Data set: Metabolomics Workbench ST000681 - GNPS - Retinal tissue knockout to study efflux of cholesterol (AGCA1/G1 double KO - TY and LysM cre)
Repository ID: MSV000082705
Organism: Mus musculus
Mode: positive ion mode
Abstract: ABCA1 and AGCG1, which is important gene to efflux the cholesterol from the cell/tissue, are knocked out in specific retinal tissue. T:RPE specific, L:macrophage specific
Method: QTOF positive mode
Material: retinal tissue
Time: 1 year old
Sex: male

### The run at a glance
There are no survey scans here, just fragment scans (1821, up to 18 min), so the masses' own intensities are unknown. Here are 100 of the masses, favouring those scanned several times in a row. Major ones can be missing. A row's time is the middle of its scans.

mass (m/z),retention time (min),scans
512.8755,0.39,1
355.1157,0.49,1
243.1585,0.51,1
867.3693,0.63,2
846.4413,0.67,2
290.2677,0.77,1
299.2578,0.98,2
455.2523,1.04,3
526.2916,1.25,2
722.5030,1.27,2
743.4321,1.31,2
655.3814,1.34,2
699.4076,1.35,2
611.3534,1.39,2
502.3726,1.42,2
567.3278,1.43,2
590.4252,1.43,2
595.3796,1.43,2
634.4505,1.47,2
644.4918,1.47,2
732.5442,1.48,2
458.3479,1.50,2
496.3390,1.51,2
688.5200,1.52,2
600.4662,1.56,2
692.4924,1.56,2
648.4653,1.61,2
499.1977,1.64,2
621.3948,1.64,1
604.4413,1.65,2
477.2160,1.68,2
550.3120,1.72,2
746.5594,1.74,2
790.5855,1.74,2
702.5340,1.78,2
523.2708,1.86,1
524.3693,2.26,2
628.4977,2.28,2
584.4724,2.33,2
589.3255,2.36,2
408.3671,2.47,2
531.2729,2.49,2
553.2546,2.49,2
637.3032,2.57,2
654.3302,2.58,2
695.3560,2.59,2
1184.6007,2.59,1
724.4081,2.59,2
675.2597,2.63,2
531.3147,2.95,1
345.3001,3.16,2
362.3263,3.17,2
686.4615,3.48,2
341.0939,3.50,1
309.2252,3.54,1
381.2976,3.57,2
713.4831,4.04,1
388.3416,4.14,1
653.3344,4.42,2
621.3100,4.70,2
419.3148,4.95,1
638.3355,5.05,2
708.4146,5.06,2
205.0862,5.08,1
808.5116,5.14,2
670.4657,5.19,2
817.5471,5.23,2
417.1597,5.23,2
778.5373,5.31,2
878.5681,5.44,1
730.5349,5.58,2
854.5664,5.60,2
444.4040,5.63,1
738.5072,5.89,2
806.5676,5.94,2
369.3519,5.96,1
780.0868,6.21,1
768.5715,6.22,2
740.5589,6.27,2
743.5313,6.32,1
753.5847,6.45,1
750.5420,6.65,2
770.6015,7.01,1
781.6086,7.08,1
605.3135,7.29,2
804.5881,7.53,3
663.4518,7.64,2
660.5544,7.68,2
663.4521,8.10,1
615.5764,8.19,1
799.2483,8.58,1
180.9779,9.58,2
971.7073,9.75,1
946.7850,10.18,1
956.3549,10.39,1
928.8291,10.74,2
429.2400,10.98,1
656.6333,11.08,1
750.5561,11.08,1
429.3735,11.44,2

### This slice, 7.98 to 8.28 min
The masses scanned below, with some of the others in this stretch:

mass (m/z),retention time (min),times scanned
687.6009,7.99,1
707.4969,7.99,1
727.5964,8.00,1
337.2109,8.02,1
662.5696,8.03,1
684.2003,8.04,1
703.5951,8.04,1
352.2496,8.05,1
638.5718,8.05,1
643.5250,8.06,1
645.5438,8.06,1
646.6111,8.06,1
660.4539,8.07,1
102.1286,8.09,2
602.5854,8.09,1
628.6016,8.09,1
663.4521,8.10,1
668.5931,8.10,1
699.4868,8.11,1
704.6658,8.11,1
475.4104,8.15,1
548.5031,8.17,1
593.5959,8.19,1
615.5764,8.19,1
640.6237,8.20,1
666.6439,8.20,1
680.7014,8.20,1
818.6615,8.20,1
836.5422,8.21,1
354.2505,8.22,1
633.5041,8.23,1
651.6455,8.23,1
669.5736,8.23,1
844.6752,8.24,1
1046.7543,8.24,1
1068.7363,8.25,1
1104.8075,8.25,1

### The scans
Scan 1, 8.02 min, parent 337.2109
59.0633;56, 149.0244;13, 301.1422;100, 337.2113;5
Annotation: Reads as metal adduct ion. Estimated probability 0.54.

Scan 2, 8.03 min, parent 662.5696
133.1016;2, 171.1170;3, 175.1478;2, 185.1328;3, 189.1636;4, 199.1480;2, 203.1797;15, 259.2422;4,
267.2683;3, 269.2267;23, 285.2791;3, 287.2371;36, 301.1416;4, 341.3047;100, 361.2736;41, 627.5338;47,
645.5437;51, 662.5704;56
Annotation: DG 18:0_20:4, C41H72O5, [M+NH4]+; diacylglycerol by its class-specific fragments.
Fragment ions: 662.5704: C41H76NO5+ (precursor); 645.5437: C41H73O5+; 627.5338: C41H71O4+; 361.2736: C23H37O3+; 341.3047: C21H41O3+; 287.2371: C20H31O+; 269.2267: C20H29+; 203.1797: C15H23+

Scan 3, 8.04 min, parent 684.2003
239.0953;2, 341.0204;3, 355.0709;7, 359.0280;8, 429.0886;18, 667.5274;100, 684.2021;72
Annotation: Reads as siloxane background ion. This scan alone may not settle the call. Estimated probability 0.93.

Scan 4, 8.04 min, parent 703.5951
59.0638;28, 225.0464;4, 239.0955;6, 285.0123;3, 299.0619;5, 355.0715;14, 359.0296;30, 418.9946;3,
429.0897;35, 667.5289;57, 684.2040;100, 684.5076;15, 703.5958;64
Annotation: Best ion formula, uncertain: C43H79N2O5+. This ion alone may not settle the call. Much of the strong signal is not assigned to this ion.

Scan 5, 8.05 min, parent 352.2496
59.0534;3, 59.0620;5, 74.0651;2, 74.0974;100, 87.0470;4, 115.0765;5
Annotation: Low-mass fragments fit 74.0974 C4H12N+. Formula candidates: C20H34NO4+, score 0.21.

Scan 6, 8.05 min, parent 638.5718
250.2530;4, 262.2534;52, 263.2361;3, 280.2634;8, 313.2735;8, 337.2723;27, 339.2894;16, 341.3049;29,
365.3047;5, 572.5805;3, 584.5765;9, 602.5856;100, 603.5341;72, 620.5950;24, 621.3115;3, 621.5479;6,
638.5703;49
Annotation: The ion is C39H76NO5+. Estimated probability 1.00.
Fragment ions: 638.5703: C39H76NO5+ (precursor); 621.5479: C39H73O5+; 603.5341: C39H71O4+; 365.3047: C23H41O3+; 341.3049: C21H41O3+; 339.2894: C21H39O3+; 313.2735: C19H37O3+; 280.2634: C18H34NO+; 262.2534: C18H32N+; 250.2530: C17H32N+

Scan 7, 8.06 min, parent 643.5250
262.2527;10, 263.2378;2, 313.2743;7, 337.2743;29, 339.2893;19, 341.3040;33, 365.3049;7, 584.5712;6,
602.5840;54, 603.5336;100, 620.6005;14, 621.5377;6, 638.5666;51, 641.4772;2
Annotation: C39H72NaO5+; most likely C39H72O5 as [M+Na]+. No structure assigned. Estimated probability 0.73.
Fragment ions: 341.3040: C21H41O3+; 313.2743: C19H37O3+

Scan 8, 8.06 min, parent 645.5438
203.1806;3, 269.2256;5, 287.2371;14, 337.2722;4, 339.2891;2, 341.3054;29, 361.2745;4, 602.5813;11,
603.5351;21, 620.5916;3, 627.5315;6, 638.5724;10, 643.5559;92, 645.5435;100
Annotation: Elutes with scan 2, and the two masses fit one molecule, C41H72O5, as [M+NH4]+ there and [M+H]+ here. So this ion is probably C41H73O5+.

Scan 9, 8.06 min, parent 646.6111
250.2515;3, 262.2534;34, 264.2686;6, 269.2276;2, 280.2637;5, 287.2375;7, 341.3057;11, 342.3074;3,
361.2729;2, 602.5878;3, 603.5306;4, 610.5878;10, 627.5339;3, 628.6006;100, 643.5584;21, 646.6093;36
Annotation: The ion is C42H80NO3+. This scan alone may not settle the call.

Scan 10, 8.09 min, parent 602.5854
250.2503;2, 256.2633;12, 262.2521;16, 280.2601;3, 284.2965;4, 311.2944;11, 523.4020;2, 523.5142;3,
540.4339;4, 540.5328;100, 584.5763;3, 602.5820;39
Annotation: Best ion formula, uncertain: C40H76NO2+. Much of the strong signal is not assigned to this ion.

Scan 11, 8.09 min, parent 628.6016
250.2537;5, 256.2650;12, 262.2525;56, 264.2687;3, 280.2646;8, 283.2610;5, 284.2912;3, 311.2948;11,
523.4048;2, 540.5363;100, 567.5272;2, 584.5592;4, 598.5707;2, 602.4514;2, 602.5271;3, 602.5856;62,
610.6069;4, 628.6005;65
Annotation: Best ion formula, uncertain: C42H78NO2+. Estimated probability 0.89.
Fragment ions: 628.6005: C42H78NO2+ (precursor); 602.5856: C40H76NO2+; 311.2948: C20H39O2+; 280.2646: C18H34NO+; 262.2525: C18H32N+; 256.2650: C16H34NO+; 250.2537: C17H32N+

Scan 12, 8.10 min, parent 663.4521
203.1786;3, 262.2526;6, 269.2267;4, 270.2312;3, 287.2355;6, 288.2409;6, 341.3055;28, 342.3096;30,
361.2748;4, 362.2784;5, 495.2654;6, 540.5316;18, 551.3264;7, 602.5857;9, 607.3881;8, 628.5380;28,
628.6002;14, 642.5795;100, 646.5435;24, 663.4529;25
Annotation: Best ion formula, uncertain: C42H64O4P+. This spectrum alone may not be enough to confirm it. Much of the strong signal is not assigned to this ion.

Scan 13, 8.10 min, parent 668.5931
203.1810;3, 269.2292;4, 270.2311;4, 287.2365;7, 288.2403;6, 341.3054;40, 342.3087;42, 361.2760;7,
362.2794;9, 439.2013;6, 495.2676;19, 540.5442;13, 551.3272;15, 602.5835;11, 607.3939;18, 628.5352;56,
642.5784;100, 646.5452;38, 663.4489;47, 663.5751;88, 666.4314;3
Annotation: The ion is C42H79NNaO3+. This scan alone may not settle the call.

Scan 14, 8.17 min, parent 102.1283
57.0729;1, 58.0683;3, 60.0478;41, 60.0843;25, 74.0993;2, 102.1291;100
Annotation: Best ion formula, uncertain: C6H16N+.

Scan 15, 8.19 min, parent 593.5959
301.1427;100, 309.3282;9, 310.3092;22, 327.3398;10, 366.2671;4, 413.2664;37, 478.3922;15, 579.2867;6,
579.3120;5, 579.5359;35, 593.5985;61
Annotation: Best ion formula, uncertain: C38H77N2O2+. This spectrum alone may not be enough to confirm it. Much of the strong signal is not assigned to this ion.

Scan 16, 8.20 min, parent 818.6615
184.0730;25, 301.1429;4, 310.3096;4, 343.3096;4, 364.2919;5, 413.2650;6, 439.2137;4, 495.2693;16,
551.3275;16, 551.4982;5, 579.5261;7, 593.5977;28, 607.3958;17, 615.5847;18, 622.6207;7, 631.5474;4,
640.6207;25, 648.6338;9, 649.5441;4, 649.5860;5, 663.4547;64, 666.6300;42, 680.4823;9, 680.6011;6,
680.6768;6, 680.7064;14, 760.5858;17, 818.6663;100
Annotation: Best ion formula, uncertain: C46H93NO8P+. Estimated probability 0.75. Class: Glycerophospholipids.
Fragment ions: 818.6663: C46H93NO8P+ (precursor); 760.5858: C42H83NO8P+; 648.6338: C42H82NO3+; 631.5474: C37H76O5P+; 615.5847: C38H80O3P+; 413.2650: C19H42O7P+; 310.3096: C20H40NO+; 184.0730: C5H15NO4P+

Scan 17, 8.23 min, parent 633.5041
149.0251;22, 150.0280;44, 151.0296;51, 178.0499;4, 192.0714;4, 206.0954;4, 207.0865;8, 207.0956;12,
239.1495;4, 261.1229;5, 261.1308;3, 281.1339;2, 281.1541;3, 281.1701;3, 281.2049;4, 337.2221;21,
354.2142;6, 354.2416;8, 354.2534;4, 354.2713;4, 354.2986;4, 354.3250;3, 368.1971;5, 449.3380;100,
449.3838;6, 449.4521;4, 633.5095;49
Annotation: Best ion formula, uncertain: C37H70NaO6+. This scan alone may not settle the call. Much of the strong signal is not assigned to this ion.

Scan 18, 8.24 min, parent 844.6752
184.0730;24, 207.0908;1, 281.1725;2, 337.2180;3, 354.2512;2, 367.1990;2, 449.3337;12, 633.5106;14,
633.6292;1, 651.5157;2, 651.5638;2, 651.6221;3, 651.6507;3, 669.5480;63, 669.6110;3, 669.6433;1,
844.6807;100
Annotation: Best ion formula, uncertain: C48H95NO8P+. Estimated probability 0.58.
Fragment ions: 844.6807: C48H95NO8P+ (precursor); 337.2180: C23H29O2+; 184.0730: C5H15NO4P+

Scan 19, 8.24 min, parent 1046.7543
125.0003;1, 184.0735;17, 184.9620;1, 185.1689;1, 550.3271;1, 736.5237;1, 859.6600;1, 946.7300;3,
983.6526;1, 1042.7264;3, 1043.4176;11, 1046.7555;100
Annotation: C64H105NO8P+; most likely C64H104NO8P as [M+H]+. No structure assigned. Estimated probability 0.78.
Fragment ions: 1046.7555: C64H105NO8P+ (precursor); 184.0735: C5H15NO4P+; 125.0003: C2H6O4P+

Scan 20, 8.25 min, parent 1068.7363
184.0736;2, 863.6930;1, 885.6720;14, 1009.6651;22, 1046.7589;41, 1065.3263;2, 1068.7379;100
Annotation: Elutes with scan 19, and the two masses fit one molecule, C64H104NO8P, as [M+H]+ there and [M+Na]+ here. That would make the ion C64H104NNaO8P+.

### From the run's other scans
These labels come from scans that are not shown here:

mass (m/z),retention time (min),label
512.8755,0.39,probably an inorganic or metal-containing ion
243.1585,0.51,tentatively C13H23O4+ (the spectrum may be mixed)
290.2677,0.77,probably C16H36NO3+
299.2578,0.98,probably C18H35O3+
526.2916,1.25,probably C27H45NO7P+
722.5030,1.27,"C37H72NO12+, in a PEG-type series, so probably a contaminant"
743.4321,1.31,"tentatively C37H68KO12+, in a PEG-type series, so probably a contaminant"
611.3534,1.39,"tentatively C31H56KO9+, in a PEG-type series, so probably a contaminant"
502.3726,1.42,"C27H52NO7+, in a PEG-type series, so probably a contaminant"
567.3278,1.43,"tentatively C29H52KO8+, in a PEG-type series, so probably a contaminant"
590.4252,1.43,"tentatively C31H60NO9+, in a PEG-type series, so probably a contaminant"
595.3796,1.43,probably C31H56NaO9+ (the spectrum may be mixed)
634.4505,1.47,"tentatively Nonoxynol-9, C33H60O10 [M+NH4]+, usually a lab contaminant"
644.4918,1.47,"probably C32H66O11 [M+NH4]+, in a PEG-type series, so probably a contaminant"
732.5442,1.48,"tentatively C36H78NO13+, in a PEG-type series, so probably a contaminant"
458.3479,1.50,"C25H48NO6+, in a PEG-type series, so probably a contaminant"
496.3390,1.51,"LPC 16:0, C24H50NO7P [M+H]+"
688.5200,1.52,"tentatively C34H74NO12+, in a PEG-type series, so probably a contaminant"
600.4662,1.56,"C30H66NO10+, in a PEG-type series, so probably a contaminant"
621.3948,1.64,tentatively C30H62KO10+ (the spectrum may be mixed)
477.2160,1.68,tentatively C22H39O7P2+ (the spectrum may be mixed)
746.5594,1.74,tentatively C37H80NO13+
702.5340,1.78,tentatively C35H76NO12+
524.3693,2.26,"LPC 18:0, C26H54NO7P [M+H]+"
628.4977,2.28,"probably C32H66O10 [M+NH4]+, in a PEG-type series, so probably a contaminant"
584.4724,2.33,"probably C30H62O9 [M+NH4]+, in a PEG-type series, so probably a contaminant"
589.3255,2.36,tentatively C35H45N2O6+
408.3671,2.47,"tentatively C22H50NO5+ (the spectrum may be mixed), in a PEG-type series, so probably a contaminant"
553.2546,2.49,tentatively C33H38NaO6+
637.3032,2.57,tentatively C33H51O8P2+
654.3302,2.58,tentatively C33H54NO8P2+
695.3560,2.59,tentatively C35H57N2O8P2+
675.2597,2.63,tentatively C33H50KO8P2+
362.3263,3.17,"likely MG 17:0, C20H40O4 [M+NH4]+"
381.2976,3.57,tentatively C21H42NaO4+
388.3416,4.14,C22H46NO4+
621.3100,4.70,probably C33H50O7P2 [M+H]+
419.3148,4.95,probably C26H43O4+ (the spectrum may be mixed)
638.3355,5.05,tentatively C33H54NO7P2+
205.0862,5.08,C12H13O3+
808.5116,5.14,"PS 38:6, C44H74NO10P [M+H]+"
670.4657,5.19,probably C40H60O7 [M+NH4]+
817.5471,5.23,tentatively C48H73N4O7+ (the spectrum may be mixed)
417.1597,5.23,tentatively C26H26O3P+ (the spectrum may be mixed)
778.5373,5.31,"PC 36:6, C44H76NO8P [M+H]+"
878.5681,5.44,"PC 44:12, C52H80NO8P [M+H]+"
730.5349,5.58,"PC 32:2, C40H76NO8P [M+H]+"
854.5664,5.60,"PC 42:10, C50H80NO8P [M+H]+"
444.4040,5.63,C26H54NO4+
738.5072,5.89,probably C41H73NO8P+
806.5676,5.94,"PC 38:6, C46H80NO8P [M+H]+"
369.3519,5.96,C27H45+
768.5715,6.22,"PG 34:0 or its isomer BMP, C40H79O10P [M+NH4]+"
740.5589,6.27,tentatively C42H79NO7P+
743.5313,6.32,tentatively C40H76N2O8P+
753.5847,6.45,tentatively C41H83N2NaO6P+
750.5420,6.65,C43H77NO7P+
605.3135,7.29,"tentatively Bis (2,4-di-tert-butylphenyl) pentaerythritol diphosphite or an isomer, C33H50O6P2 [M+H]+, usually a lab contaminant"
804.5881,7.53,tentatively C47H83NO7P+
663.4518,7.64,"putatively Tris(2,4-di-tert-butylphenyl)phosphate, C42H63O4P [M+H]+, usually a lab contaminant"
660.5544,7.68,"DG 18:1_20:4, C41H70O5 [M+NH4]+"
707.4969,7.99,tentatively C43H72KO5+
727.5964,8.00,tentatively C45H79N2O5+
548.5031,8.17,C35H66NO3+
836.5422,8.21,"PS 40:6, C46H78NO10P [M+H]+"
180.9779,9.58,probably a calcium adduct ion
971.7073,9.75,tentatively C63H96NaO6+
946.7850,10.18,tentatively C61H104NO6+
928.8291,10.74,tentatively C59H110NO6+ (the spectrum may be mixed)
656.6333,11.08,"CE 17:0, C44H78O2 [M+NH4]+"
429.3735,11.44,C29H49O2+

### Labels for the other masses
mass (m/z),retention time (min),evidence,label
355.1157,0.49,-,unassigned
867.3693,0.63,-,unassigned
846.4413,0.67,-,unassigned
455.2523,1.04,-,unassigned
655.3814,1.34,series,"likely a PEG-type polymer or detergent, one of a series 44.026 Da apart in neutral mass"
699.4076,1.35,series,"likely a PEG-type polymer or detergent, one of a series 44.026 Da apart in neutral mass"
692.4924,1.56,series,"likely a PEG-type polymer or detergent, one of a series 44.026 Da apart in neutral mass"
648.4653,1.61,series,"likely a PEG-type polymer or detergent, one of a series 44.026 Da apart in neutral mass"
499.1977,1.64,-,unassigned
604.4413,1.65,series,"likely a PEG-type polymer or detergent, one of a series 44.026 Da apart in neutral mass"
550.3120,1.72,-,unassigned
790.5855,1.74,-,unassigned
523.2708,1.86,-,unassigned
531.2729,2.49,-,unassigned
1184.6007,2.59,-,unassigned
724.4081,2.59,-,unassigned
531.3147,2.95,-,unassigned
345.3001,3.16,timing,probably [M+H]+ of the molecule that gives 362.3263 (likely MG 17:0)
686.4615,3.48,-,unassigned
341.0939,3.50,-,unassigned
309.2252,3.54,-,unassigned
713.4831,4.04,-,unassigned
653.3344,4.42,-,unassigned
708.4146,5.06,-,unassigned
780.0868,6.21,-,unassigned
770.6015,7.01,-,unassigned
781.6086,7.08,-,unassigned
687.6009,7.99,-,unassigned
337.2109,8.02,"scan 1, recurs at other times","probably a metal adduct ion (perhaps background, or a peak's tail)"
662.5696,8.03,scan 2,"DG 18:0_20:4, C41H72O5 [M+NH4]+"
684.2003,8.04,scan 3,probably a siloxane background ion
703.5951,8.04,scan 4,tentatively C43H79N2O5+ (the spectrum may be mixed)
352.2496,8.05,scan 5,unassigned
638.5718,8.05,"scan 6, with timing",probably [M+NH4]+ of the molecule that gives 643.5250 (C39H72O5)
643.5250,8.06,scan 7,probably C39H72O5 [M+Na]+
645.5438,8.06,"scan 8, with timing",probably [M+H]+ of the molecule that gives 662.5696 (DG 18:0_20:4)
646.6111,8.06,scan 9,probably C42H80NO3+
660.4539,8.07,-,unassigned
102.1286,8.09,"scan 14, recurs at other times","tentatively C6H16N+ (perhaps background, or a peak's tail)"
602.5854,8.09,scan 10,tentatively C40H76NO2+ (the spectrum may be mixed)
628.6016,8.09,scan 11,tentatively C42H78NO2+
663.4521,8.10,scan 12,tentatively C42H64O4P+ (the spectrum may be mixed)
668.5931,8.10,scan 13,probably C42H79NNaO3+
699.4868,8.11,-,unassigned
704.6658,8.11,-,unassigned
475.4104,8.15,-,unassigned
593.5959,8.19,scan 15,tentatively C38H77N2O2+ (the spectrum may be mixed)
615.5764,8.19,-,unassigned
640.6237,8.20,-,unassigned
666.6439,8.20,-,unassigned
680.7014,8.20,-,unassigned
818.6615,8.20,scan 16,tentatively C46H93NO8P+
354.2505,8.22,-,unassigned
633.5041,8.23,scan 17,tentatively C37H70NaO6+ (the spectrum may be mixed)
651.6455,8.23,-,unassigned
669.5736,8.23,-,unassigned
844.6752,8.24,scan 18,tentatively C48H95NO8P+
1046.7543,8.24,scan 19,probably C64H104NO8P [M+H]+
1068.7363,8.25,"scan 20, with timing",probably [M+Na]+ of the molecule that gives 1046.7543 (C64H104NO8P)
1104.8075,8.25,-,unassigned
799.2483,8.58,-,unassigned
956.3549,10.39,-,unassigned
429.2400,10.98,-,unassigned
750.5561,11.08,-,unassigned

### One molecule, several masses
- At 3.17 min, 2 masses probably come from one molecule, likely MG 17:0 (C20H40O4): 362.3263 [M+NH4]+ and 345.3001 [M+H]+.
- At 8.03 min, 2 masses probably come from one molecule, DG 18:0_20:4 (C41H72O5): 662.5696 [M+NH4]+ and 645.5438 [M+H]+.
- At 8.06 min, 2 masses probably come from one molecule, C39H72O5: 643.5250 [M+Na]+ and 638.5718 [M+NH4]+.
- At 8.24 min, 2 masses probably come from one molecule, C64H104NO8P: 1046.7543 [M+H]+ and 1068.7363 [M+Na]+.